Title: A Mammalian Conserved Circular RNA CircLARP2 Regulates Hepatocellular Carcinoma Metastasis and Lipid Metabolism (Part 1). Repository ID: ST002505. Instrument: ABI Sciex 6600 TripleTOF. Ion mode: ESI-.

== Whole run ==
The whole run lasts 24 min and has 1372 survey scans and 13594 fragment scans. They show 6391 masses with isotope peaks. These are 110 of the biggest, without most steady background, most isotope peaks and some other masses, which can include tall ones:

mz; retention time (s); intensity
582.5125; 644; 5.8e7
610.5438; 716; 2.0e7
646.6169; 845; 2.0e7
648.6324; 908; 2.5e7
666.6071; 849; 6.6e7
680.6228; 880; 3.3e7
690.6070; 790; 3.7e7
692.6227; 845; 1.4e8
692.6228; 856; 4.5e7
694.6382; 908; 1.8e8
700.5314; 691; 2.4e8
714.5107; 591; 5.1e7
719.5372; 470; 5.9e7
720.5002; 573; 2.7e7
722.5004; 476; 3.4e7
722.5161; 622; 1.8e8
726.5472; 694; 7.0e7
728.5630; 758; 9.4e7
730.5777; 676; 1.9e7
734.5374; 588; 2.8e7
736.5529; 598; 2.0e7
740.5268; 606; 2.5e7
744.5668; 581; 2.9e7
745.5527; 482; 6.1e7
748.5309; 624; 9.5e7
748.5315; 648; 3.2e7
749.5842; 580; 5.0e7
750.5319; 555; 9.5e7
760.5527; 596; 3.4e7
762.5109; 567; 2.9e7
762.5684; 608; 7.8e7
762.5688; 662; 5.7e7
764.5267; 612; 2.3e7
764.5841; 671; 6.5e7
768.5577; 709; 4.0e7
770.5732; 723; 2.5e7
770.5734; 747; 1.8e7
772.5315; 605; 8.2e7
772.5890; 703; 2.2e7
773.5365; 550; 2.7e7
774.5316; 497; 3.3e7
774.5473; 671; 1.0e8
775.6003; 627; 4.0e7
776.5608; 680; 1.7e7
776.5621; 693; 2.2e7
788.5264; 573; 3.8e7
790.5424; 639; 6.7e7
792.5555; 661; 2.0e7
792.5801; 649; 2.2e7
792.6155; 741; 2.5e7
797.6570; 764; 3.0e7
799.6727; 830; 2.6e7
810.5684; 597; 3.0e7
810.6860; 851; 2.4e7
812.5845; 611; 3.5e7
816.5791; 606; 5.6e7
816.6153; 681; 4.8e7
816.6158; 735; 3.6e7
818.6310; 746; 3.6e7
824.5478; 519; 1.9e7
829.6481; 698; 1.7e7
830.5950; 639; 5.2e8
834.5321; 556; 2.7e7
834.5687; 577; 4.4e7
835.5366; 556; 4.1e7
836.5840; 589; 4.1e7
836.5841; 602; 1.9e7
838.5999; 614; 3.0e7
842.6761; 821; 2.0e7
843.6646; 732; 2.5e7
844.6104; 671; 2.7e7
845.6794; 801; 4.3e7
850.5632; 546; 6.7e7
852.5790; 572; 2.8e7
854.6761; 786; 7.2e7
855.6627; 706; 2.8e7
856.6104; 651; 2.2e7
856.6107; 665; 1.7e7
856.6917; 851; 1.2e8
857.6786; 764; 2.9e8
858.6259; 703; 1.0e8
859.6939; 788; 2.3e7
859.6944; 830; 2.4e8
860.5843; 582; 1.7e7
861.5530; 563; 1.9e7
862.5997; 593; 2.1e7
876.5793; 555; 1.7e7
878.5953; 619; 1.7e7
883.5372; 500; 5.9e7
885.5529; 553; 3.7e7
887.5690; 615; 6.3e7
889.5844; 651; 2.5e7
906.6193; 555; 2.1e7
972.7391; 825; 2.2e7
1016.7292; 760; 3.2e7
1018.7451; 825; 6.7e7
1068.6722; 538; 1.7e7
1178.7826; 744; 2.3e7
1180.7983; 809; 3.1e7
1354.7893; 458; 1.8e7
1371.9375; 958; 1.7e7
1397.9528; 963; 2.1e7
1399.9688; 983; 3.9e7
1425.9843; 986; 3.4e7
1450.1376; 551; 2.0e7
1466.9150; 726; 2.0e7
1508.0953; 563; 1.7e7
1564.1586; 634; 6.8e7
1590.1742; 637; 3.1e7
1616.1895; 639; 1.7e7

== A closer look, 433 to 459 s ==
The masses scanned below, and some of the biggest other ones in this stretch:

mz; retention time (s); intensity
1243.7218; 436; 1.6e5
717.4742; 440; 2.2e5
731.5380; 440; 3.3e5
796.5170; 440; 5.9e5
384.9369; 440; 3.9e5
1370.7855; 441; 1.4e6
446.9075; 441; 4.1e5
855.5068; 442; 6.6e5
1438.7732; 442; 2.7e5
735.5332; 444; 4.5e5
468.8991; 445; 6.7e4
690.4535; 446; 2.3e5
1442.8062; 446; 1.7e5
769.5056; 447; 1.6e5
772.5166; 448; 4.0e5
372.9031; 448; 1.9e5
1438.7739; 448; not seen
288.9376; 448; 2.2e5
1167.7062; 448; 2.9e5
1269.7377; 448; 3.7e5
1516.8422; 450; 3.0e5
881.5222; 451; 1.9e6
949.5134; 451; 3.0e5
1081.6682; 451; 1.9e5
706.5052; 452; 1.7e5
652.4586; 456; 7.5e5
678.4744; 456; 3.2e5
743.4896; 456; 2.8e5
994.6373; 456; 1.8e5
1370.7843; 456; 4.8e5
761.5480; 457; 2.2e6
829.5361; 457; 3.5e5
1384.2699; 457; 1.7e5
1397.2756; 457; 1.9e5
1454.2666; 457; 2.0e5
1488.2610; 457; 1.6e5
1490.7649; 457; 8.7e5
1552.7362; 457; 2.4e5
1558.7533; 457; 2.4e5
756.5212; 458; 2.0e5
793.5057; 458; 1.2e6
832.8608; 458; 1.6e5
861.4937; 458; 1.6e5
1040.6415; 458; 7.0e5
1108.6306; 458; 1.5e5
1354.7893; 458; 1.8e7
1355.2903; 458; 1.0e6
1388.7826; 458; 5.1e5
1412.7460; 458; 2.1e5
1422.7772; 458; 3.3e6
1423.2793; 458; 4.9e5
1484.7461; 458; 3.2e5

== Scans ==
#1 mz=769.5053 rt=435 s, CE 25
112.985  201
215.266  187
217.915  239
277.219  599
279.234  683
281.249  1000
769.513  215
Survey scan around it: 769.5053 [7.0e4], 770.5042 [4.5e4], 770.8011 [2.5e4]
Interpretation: C42H74O10P-; most likely C42H75O10P as [M-H]-. No structure assigned. Class: Glycerophospholipids.
Fragment ions:
  279.234 = C18H31O2-
  281.249 = C18H33O2-
  769.513 = precursor

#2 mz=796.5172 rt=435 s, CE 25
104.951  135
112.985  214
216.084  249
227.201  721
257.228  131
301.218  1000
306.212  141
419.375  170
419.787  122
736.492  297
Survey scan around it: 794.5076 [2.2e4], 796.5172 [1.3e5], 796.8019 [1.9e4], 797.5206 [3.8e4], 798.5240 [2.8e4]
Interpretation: PC 14:0_20:5, C42H74NO8P, [M+HCOO]-; phosphatidylcholine by its class-specific fragments.
Fragment ions:
  227.201 = C14H27O2-
  257.228 = C19H29-
  301.218 = C20H29O2-
  419.375 = C24H51O5-
  736.492 = C41H71NO8P- loss of C2H4O2

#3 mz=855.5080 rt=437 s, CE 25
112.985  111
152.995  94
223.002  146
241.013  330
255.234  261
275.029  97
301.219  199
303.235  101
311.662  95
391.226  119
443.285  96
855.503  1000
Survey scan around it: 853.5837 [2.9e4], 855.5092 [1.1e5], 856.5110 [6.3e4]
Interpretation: The fragments point to phosphatidylinositol: PI 16:0_20:5, C45H77O13P, [M-H]-.
Fragment ions:
  223.002 = C6H8O7P-
  241.013 = C6H10O8P-
  255.234 = C16H31O2-
  301.219 = C20H29O2-
  303.235 = C20H31O2-
  391.226 = C19H36O6P-
  855.503 = precursor

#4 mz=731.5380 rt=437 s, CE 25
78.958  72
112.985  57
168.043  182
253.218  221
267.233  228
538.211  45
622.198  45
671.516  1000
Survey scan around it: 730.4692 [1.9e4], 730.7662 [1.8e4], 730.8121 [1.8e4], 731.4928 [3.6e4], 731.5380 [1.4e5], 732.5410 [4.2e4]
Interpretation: sphingomyelin; SM 33:2;O2; C38H75N2O6P; [M+HCOO]-. Sum composition; the individual chains are not resolved.
Fragment ions:
  168.043 = C4H11NO4P-
  253.218 = C16H29O2-
  267.233 = C17H31O2-
  671.516 = C37H72N2O6P- loss of C2H4O2

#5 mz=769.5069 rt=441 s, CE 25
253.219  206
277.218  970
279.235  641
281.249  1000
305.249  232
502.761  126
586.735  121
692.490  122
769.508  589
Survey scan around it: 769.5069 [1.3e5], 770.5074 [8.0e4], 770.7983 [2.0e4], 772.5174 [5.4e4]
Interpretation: C42H74O10P-; most likely C42H75O10P as [M-H]-. No structure assigned. Class: Glycerophospholipids.
Fragment ions:
  253.219 = C16H29O2-
  277.218 = C18H29O2-
  281.249 = C18H33O2-
  305.249 = C20H33O2-
  769.508 = precursor

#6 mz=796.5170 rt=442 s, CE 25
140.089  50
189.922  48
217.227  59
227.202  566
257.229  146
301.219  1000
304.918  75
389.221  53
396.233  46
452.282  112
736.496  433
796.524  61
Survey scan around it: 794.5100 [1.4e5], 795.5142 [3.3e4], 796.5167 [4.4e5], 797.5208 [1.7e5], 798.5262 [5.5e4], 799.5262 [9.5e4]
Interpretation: Level 3: PC 14:0_20:5 | C42H74NO8P | [M+HCOO]-.
Fragment ions:
  227.202 = C14H27O2-
  257.229 = C19H29-
  301.219 = C20H29O2-
  396.233 = C21H35NO4P-
  736.496 = C41H71NO8P- loss of C2H4O2
  796.524 = precursor

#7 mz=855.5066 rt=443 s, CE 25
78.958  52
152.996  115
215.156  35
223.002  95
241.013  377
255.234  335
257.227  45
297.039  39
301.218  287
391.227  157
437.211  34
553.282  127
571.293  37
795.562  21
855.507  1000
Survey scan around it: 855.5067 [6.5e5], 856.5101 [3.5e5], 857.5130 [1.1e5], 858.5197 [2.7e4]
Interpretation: Lipid: PI 16:0_20:5 (C45H77O13P, [M-H]-).
Fragment ions:
  152.996 = C3H6O5P-
  223.002 = C6H8O7P-
  241.013 = C6H10O8P-
  255.234 = C16H31O2-
  297.039 = C9H14O9P-
  301.218 = C20H29O2-
  391.227 = C19H36O6P-
  437.211 = C23H34O6P-
  855.507 = precursor

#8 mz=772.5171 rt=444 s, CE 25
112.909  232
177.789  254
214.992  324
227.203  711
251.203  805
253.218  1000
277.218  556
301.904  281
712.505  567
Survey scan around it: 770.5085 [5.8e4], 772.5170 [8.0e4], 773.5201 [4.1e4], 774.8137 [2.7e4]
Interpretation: [M+HCOO]- of PC 32:3, C40H74NO8P.
Fragment ions:
  227.203 = C14H27O2-
  251.203 = C16H27O2-
  253.218 = C16H29O2-
  277.218 = C18H29O2-

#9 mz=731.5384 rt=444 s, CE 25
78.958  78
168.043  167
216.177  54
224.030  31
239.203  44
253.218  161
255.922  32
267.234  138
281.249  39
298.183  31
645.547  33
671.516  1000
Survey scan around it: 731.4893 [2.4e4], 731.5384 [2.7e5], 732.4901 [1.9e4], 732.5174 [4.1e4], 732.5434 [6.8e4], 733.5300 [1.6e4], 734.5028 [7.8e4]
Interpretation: Level 3: SM 33:2;O2 | C38H75N2O6P | [M+HCOO]-.
Fragment ions:
  168.043 = C4H11NO4P-
  216.177 = C15H22N-
  253.218 = C16H29O2-
  267.234 = C17H31O2-
  671.516 = C37H72N2O6P- loss of C2H4O2

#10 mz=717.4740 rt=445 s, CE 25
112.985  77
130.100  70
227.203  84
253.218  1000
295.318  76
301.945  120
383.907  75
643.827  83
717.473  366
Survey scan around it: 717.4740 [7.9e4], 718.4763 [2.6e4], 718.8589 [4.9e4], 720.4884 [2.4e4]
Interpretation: C38H70O10P-; most likely C38H71O10P as [M-H]-. No structure assigned. Class: Glycerophospholipids.
Fragment ions:
  227.203 = C14H27O2-
  253.218 = C16H29O2-
  717.473 = precursor

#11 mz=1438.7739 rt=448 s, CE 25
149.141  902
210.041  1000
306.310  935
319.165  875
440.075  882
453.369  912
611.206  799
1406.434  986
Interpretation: Best ion formula, uncertain: C66H117N3NaO29-. Another ion of the same compound would help confirm this.
Fragment ions:
  210.041 = C9H8NO5-
  319.165 = C15H24N2NaO4-
  453.369 = C24H50N2NaO4-

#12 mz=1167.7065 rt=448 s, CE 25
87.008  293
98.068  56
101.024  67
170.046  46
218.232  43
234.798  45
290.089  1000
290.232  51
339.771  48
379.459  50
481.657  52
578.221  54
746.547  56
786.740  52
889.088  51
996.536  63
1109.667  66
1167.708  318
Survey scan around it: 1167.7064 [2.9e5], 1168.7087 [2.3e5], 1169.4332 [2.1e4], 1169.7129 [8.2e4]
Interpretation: Best ion formula, uncertain: C57H103N2O22-.
Fragment ions:
  101.024 = C4H5O3-
  170.046 = C7H8NO4-
  290.089 = C11H16NO8-
  1167.708 = precursor

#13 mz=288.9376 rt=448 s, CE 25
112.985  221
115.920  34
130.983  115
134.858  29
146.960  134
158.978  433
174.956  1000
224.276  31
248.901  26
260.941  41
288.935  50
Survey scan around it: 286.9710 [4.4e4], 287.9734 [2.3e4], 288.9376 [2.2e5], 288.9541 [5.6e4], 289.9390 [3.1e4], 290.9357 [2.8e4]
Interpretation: Reads as inorganic or metal-containing ion.

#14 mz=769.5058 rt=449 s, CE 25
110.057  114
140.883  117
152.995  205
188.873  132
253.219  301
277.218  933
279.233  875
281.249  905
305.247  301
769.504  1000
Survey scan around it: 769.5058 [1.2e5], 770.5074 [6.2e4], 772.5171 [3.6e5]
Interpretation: Level 3: PG 36:4 | C42H75O10P | [M-H]-.
Fragment ions:
  152.995 = C3H6O5P-
  253.219 = C16H29O2-
  277.218 = C18H29O2-
  279.233 = C18H31O2-
  281.249 = C18H33O2-
  769.504 = precursor

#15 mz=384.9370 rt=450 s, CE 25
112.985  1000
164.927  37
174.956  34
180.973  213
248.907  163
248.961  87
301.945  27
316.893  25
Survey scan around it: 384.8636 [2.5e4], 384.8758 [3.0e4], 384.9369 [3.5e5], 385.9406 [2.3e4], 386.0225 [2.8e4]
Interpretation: Reads as inorganic or metal-containing ion.

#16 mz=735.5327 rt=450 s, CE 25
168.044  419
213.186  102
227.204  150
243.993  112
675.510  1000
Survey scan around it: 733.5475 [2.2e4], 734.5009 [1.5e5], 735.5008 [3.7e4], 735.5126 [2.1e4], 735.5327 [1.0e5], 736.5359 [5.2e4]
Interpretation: A weak lead: SM 32:1;O3, C37H75N2O7P, [M+HCOO]-. A better scan would help confirm this.
Fragment ions:
  168.044 = C4H11NO4P-
  213.186 = C13H25O2-
  675.510 = C36H72N2O7P- loss of C2H4O2

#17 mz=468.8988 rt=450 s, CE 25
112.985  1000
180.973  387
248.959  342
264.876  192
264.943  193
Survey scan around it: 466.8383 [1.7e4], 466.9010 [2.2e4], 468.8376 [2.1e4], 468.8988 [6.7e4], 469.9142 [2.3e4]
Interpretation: Reads as salt cluster ion (C7H3O10F6Na3K-).

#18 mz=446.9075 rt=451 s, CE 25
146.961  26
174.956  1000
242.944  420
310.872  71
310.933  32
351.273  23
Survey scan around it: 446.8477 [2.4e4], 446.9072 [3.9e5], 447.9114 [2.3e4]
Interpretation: Reads as inorganic or metal-containing ion.

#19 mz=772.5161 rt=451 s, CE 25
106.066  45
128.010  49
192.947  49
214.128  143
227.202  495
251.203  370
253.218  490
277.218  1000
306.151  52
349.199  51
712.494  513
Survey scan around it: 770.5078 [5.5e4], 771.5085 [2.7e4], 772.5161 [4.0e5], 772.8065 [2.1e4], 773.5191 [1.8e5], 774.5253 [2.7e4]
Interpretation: phosphatidylcholine; PC 32:3; C40H74NO8P; [M+HCOO]-.
Fragment ions:
  106.066 = C7H8N-
  227.202 = C14H27O2-
  251.203 = C16H27O2-
  253.218 = C16H29O2-
  277.218 = C18H29O2-
  306.151 = C20H20NO2-
  712.494 = C39H71NO8P- loss of C2H4O2

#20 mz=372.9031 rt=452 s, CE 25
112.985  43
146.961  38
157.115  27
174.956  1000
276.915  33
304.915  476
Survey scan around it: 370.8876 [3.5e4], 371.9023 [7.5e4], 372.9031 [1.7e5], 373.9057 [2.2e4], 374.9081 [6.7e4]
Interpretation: Reads as inorganic or metal-containing ion.

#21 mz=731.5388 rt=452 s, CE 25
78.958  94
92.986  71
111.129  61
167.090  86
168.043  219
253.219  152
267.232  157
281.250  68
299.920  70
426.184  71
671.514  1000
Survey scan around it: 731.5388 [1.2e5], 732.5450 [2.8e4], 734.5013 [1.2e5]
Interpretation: Fragments are those of a sphingomyelin. Mass fits SM 33:2;O2, C38H75N2O6P, as [M+HCOO]-. Only the total of carbons and double bonds is known.
Fragment ions:
  168.043 = C8H8O4-•
  253.219 = C16H29O2-
  281.250 = C18H33O2-
  671.514 = C37H72N2O6P- loss of C2H4O2

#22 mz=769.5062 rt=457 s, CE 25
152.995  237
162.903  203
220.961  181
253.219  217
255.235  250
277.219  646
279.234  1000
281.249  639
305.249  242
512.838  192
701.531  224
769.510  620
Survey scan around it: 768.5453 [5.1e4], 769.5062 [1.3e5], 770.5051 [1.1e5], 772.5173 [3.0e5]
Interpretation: phosphatidylglycerol (or its isomer BMP); PG 36:4; C42H75O10P; [M-H]-.
Fragment ions:
  255.235 = C16H31O2-
  277.219 = C18H29O2-
  279.234 = C18H31O2-
  281.249 = C18H33O2-
  305.249 = C20H33O2-
  769.510 = precursor

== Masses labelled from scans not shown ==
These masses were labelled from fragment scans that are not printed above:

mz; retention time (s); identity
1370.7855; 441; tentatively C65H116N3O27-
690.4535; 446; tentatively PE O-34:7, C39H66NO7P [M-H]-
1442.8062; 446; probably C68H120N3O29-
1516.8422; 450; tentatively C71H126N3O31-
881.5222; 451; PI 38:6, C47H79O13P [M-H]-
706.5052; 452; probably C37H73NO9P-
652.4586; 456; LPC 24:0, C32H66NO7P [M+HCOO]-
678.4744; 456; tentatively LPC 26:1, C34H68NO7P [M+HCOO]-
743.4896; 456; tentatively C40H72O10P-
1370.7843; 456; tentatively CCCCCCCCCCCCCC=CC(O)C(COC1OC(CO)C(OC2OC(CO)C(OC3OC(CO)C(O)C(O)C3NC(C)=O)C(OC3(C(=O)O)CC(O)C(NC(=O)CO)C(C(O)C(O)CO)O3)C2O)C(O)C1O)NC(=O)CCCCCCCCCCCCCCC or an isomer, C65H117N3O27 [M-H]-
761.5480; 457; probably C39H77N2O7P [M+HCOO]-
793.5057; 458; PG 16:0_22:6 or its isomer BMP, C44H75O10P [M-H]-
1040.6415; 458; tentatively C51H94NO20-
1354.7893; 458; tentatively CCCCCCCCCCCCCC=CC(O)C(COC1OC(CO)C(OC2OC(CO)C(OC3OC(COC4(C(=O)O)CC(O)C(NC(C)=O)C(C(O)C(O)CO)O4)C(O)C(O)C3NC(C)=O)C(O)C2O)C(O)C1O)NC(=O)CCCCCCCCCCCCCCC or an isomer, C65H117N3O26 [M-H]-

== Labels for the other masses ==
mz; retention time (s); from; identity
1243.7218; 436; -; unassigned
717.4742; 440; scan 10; probably C38H71O10P [M-H]-
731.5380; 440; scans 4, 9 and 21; SM 33:2;O2, C38H75N2O6P [M+HCOO]-
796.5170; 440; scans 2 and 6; PC 14:0_20:5, C42H74NO8P [M+HCOO]-
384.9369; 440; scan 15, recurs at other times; probably an inorganic or metal-containing ion (perhaps background, or a peak's tail)
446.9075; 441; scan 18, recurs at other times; probably an inorganic or metal-containing ion (perhaps background, or a peak's tail)
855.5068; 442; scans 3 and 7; PI 16:0_20:5, C45H77O13P [M-H]-
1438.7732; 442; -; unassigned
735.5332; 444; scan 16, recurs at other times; tentatively SM 32:1;O3, C37H75N2O7P [M+HCOO]- (perhaps background, or a peak's tail)
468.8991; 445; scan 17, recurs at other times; probably a salt cluster ion (perhaps background, or a peak's tail)
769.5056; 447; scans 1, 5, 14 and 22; PG 36:4 or its isomer BMP, C42H75O10P [M-H]-
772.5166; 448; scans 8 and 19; PC 32:3, C40H74NO8P [M+HCOO]-
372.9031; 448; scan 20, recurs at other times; probably an inorganic or metal-containing ion (perhaps background, or a peak's tail)
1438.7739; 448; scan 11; tentatively C66H117N3NaO29- (not in the survey scan, so doubtful)
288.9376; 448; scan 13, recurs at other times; probably an inorganic or metal-containing ion (perhaps background, or a peak's tail)
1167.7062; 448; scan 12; tentatively C57H103N2O22-
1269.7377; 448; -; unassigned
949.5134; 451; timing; probably [M-H+HCOONa]- of the molecule that gives 881.5222 (PI 38:6)
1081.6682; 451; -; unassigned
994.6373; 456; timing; probably [M-H]- of the molecule that gives 1040.6415 (tentatively C50H93NO18)
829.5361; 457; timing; probably [M+HCOO+HCOONa]- of the molecule that gives 761.5480 (C39H77N2O7P)
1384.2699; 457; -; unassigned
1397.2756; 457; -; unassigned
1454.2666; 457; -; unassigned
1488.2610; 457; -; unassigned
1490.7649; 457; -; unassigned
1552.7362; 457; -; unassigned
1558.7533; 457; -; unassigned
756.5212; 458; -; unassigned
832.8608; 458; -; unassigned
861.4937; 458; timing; probably [M-H+HCOONa]- of the molecule that gives 793.5057 (PG 16:0_22:6 or its isomer BMP)
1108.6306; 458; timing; probably [M+HCOO+HCOONa]- of the molecule that gives 1040.6415 (tentatively C50H93NO18)
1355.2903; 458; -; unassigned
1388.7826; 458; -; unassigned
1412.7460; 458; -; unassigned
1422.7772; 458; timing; probably [M-H+HCOONa]- of the molecule that gives 1354.7893 (C65H117N3O26)
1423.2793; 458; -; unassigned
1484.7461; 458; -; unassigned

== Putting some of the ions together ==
- At 451 s, 2 masses probably come from one molecule, PI 38:6 (C47H79O13P): 881.5222 [M-H]- and 949.5134 [M-H+HCOONa]-.
- At 457 s, 2 masses probably come from one molecule, C39H77N2O7P: 761.5480 [M+HCOO]- and 829.5361 [M+HCOO+HCOONa]-.
- At 458 s, 2 masses probably come from one molecule, PG 16:0_22:6 or its isomer BMP (C44H75O10P): 793.5057 [M-H]- and 861.4937 [M-H+HCOONa]-.
- At 458 s, 2 masses probably come from one molecule, tentatively CCCCCCCCCCCCCC=CC(O)C(COC1OC(CO)C(OC2OC(CO)C(OC3OC(COC4(C(=O)O)CC(O)C(NC(C)=O)C(C(O)C(O)CO)O4)C(O)C(O)C3NC(C)=O)C(O)C2O)C(O)C1O)NC(=O)CCCCCCCCCCCCCCC or an isomer (C65H117N3O26): 1354.7893 [M-H]- and 1422.7772 [M-H+HCOONa]-.
- At 458 s, 3 masses probably come from one molecule, C50H93NO18: 1040.6415 [M+HCOO]-, 994.6373 [M-H]- and 1108.6306 [M+HCOO+HCOONa]-.